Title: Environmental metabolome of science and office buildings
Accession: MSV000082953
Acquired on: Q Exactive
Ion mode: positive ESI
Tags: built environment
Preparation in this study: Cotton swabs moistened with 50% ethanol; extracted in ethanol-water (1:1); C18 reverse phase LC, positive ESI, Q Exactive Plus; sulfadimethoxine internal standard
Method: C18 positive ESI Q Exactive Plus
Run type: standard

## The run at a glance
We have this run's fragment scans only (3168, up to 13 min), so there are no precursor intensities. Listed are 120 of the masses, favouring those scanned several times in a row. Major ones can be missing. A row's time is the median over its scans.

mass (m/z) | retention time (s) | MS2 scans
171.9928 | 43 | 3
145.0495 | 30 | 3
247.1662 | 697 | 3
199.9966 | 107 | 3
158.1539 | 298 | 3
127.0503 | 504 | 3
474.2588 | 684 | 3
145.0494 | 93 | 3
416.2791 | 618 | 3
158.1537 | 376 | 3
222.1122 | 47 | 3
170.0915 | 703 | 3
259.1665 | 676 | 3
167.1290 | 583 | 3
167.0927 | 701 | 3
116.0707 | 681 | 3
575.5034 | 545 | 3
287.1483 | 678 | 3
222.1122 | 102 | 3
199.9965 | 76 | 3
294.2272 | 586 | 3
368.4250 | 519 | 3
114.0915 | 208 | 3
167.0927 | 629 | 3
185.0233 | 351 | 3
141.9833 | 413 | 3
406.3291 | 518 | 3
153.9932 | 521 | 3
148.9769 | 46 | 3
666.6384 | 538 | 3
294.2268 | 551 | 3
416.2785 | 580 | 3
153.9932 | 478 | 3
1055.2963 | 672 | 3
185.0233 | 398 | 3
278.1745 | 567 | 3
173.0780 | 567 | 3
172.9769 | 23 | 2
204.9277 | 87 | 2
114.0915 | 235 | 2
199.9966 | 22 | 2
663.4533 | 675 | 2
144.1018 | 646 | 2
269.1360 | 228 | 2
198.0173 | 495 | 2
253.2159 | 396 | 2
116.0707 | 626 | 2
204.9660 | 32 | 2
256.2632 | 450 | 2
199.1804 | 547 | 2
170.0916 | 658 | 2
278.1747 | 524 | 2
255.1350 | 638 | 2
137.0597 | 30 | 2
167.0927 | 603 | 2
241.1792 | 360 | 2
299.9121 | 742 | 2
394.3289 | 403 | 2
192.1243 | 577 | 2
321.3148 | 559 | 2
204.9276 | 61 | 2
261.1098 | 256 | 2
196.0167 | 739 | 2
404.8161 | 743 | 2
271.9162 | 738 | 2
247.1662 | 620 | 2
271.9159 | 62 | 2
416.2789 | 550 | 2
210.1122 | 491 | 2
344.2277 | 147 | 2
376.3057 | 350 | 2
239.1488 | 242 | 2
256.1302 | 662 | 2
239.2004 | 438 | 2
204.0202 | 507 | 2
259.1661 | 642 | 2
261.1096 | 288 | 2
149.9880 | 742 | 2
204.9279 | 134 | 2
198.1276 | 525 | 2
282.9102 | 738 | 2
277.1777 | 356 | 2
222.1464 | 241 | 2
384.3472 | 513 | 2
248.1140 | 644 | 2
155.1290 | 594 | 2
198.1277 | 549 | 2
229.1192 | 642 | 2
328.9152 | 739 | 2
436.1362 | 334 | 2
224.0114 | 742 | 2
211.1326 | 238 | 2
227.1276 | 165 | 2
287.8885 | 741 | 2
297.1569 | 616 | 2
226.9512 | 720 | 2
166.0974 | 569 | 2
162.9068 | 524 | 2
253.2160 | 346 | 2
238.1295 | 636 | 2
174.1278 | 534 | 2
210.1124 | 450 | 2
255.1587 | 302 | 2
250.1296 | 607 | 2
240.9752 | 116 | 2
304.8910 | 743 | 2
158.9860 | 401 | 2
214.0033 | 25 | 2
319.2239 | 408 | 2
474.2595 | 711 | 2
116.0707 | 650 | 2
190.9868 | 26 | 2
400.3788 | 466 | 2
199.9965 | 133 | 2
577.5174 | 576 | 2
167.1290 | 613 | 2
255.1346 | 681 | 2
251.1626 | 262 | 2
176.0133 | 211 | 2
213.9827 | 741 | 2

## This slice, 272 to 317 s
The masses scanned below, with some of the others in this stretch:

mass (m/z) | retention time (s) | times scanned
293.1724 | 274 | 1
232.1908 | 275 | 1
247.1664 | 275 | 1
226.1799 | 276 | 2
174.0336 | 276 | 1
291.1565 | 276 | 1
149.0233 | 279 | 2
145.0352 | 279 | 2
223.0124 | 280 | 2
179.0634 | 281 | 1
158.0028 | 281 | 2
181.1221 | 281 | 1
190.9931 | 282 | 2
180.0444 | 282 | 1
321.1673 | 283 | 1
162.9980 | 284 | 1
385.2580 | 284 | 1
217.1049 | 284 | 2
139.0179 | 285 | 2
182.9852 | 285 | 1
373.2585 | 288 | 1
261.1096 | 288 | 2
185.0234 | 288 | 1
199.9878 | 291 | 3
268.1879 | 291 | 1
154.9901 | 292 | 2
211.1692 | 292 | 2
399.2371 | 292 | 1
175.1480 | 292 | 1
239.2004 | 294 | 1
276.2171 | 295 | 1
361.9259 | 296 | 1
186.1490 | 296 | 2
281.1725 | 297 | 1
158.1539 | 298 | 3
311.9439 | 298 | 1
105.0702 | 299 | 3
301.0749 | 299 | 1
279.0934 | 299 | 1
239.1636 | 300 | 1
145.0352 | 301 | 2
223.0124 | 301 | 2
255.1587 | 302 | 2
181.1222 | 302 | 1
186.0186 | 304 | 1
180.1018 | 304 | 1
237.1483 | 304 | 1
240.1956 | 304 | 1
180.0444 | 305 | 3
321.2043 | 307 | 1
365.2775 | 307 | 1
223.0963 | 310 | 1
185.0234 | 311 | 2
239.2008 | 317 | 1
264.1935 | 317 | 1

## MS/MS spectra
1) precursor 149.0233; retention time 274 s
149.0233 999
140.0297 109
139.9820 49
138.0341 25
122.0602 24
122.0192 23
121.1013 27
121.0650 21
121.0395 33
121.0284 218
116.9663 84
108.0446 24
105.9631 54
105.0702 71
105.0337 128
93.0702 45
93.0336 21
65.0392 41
The ion is C8H5O3+. May be an in-source fragment.

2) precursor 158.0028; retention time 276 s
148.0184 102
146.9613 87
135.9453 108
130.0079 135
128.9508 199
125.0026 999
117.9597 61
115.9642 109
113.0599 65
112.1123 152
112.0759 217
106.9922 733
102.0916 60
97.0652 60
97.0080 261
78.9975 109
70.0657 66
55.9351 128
Likely iron adduct ion: FeC5H10O2+. A better scan would help confirm this.

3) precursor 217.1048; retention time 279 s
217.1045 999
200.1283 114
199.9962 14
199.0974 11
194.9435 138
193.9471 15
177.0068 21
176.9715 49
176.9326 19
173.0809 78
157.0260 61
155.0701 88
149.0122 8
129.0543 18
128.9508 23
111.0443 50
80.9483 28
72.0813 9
Tentative composition C8H18NaO5+. A better scan would help confirm this.

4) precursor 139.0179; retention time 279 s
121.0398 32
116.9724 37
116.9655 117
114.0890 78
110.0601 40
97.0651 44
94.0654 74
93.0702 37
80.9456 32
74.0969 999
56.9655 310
No formula scored well. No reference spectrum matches.

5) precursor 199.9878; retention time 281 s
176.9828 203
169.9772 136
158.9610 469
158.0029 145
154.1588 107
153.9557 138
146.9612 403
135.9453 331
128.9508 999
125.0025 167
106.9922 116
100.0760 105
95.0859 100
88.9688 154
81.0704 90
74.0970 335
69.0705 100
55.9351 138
Likely iron adduct ion: FeC5H8N2O3+.

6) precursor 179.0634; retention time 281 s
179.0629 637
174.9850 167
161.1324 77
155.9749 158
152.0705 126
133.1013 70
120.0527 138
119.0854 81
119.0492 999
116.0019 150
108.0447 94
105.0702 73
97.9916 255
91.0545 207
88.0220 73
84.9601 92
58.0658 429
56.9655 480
Tentative composition C9H11N2S+. This spectrum alone may not be enough to confirm it.

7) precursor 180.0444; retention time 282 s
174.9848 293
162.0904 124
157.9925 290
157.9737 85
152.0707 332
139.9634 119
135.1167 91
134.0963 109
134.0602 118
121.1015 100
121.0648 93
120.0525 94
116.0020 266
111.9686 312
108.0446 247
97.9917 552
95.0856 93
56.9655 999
Likely calcium adduct ion: CaC6H10N3O+. A better scan would help confirm this.

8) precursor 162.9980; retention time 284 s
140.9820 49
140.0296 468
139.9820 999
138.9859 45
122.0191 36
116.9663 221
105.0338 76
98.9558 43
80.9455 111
Reads as inorganic or metal-containing ion.

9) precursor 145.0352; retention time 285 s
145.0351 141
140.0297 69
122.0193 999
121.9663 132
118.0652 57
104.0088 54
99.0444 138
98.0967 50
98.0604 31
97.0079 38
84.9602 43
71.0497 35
No formula scored well. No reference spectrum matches.

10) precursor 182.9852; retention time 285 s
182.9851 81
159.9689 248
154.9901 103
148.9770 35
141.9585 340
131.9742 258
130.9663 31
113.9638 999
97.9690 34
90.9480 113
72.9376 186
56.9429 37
Reads as inorganic or metal-containing ion.

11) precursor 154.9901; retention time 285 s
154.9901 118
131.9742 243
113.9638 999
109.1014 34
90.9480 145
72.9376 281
Reads as inorganic or metal-containing ion.

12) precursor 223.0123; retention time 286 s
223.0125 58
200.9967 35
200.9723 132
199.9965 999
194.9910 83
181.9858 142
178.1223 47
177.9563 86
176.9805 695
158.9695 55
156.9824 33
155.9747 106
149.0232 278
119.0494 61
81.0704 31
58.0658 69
Reads as inorganic or metal-containing ion. A better scan would help confirm this.

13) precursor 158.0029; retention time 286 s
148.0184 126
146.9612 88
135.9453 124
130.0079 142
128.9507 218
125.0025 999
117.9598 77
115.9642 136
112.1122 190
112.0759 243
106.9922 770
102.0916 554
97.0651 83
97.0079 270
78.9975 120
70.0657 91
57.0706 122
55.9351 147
Likely iron adduct ion: FeC5H10O2+. A better scan would help confirm this.

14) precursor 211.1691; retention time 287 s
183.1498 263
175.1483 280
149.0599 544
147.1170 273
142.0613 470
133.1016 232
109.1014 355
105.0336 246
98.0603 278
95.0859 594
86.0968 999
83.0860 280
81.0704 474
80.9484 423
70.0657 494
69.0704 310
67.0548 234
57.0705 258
Precursor loses 2 H2O to 175.1483. By mass alone: 109.1014 C8H13+, 95.0859 C7H11+, 83.0860 C6H11+, 81.0704 C6H9+, 69.0704 C5H9+, 67.0548 C5H7+, 57.0705 C4H9+. No formula scored well. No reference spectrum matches.

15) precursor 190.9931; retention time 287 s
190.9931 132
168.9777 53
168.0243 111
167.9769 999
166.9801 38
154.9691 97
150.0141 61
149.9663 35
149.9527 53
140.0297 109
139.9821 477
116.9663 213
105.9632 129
Reads as inorganic or metal-containing ion.

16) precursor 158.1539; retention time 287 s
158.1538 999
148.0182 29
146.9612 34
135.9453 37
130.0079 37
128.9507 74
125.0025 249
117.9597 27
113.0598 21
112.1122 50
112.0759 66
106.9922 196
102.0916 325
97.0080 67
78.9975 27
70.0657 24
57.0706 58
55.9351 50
The ion is C9H20NO+.

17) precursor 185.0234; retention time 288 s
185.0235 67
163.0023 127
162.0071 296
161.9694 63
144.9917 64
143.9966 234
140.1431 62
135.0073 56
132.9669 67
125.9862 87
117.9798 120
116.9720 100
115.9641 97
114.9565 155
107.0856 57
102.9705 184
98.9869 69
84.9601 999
No formula scored well. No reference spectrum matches.

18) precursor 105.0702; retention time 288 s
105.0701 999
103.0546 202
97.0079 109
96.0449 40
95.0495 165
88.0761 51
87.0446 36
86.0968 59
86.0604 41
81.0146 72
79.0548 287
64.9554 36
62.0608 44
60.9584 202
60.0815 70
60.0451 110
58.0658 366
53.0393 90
By mass alone: 103.0546 C8H7+, 79.0548 C6H7+, 53.0393 C4H5+. No formula scored well. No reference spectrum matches.

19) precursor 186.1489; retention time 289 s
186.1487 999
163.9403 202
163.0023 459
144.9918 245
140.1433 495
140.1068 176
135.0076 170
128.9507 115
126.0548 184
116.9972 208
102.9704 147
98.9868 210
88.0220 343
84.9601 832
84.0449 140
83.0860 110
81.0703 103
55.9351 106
Ion C10H20NO2+, likely [M+H]+ of C10H19NO2; structure open. Much of the strong signal is not assigned to this ion.

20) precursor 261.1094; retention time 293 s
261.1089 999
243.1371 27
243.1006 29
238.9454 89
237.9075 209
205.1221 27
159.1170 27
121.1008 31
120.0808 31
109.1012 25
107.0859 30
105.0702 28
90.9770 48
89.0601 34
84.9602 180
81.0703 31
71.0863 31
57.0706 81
Precursor loses H2O to 243.1006. By mass alone: 159.1170 C12H15+, 121.1008 C9H13+, 120.0808 C8H10N+, 109.1012 C8H13+, 107.0859 C8H11+, 105.0702 C8H9+, 89.0601 C4H9O2+, 81.0703 C6H9+, 71.0863 C5H11+, 57.0706 C4H9+. Possible markers: 89.0601 (polyethylene glycol unit). No formula scored well. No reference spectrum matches.

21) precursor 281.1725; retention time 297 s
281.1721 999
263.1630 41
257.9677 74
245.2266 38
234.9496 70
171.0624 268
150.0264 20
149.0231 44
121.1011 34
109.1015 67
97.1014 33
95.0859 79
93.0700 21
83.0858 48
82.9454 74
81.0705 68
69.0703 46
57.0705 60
Ion C14H26NaO4+, likely [M+Na]+ of C14H26O4; structure open.
Peak assignments: m/z 57.0705 C4H9+ | m/z 69.0703 C5H9+ | m/z 81.0705 C6H9+ | m/z 83.0858 C6H11+ | m/z 93.0700 C7H9+ | m/z 95.0859 C7H11+ | m/z 97.1014 C7H13+ | m/z 109.1015 C8H13+ | m/z 121.1011 C9H13+ | m/z 171.0624 C6H12NaO4+ | m/z 263.1630 C14H24NaO3+ | m/z 281.1721 precursor

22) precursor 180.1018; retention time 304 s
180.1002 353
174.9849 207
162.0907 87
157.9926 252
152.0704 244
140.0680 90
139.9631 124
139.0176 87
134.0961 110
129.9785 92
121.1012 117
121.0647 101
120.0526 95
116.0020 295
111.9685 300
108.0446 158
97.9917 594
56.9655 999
Ion C10H14NO2+, likely [M+H]+ of C10H13NO2; structure open. Much of the strong signal is not assigned to this ion.

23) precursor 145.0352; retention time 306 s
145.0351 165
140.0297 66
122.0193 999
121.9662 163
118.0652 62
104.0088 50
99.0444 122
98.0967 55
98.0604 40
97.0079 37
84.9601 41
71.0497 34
No formula scored well. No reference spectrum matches.

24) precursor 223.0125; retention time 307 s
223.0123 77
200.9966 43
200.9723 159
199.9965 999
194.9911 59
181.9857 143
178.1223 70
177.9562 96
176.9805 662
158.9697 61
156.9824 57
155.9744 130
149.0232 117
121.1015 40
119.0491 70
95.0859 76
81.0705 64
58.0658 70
By mass alone: 58.0658 C3H8N+. No formula scored well. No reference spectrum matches.

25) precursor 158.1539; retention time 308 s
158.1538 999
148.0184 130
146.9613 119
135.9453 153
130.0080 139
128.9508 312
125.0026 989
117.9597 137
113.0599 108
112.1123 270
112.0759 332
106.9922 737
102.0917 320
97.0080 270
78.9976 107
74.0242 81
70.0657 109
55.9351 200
Tentative composition C9H20NO+. Much of the strong signal is not assigned to this ion.

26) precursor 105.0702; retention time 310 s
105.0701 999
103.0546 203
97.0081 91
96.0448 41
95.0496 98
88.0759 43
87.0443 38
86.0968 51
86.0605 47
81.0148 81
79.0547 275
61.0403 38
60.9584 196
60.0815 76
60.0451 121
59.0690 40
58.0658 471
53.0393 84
By mass alone: 103.0546 C8H7+, 79.0547 C6H7+, 53.0393 C4H5+. No formula scored well. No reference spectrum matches.

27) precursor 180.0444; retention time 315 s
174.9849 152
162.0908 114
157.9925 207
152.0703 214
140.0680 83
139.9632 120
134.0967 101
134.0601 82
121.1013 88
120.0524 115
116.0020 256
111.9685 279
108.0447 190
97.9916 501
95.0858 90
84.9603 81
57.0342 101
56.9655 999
By mass alone: 57.0342 C3H5O+. No formula scored well. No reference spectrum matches.

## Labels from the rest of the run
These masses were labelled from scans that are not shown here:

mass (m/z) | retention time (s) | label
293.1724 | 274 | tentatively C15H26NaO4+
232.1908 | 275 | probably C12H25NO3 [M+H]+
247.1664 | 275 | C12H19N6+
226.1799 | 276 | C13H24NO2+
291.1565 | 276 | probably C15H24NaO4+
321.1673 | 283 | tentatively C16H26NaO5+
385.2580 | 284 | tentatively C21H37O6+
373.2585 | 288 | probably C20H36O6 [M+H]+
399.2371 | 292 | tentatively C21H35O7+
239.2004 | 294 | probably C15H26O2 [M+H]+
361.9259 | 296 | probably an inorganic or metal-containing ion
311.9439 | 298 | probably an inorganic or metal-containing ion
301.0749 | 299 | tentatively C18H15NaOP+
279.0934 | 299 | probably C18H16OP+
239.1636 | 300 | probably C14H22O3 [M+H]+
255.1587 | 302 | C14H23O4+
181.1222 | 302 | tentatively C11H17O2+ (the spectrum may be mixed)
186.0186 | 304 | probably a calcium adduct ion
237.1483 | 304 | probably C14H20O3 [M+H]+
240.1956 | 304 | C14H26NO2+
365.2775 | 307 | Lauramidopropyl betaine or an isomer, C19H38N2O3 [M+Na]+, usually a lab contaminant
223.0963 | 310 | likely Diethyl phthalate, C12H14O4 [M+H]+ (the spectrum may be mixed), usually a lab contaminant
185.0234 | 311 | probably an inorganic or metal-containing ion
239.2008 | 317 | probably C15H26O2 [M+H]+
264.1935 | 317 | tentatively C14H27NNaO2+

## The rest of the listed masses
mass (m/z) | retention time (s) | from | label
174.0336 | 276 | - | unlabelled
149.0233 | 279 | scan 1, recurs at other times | probably C8H5O3+ (perhaps background, or a peak's tail)
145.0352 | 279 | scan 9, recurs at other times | unlabelled (perhaps background, or a peak's tail)
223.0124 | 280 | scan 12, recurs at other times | probably an inorganic or metal-containing ion (perhaps background, or a peak's tail)
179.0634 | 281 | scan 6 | tentatively C9H11N2S+
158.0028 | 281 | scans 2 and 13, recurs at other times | probably an iron adduct ion (perhaps background, or a peak's tail)
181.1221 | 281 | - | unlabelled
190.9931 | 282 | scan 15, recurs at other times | probably an inorganic or metal-containing ion (perhaps background, or a peak's tail)
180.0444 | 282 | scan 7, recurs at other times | probably a calcium adduct ion (perhaps background, or a peak's tail)
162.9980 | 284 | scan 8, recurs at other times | probably an inorganic or metal-containing ion (perhaps background, or a peak's tail)
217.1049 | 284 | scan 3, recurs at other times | tentatively C8H18NaO5+ (perhaps background, or a peak's tail)
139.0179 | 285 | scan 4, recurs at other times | unlabelled (perhaps background, or a peak's tail)
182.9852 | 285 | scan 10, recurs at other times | probably an inorganic or metal-containing ion (perhaps background, or a peak's tail)
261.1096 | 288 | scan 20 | unlabelled
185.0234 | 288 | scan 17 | unlabelled
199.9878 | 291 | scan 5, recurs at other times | probably an iron adduct ion (perhaps background, or a peak's tail)
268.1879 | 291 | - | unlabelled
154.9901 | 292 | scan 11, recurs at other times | probably an inorganic or metal-containing ion (perhaps background, or a peak's tail)
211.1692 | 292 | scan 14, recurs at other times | unlabelled (perhaps background, or a peak's tail)
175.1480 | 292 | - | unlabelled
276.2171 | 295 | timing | probably [M+NH4]+ of the molecule that gives 281.1725 (C14H26O4)
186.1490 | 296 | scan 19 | probably C10H19NO2 [M+H]+ (the spectrum may be mixed)
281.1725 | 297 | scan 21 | probably C14H26O4 [M+Na]+
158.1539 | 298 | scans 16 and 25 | probably C9H20NO+
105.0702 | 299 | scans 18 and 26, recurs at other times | unlabelled (perhaps background, or a peak's tail)
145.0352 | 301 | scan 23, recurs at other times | unlabelled (perhaps background, or a peak's tail)
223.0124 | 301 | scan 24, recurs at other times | unlabelled (perhaps background, or a peak's tail)
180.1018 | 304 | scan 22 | probably C10H13NO2 [M+H]+ (the spectrum may be mixed)
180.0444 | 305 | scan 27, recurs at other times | unlabelled (perhaps background, or a peak's tail)
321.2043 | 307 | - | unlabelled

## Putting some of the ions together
- At 297 s, 2 masses probably come from one molecule, C14H26O4: 281.1725 [M+Na]+ and 276.2171 [M+NH4]+.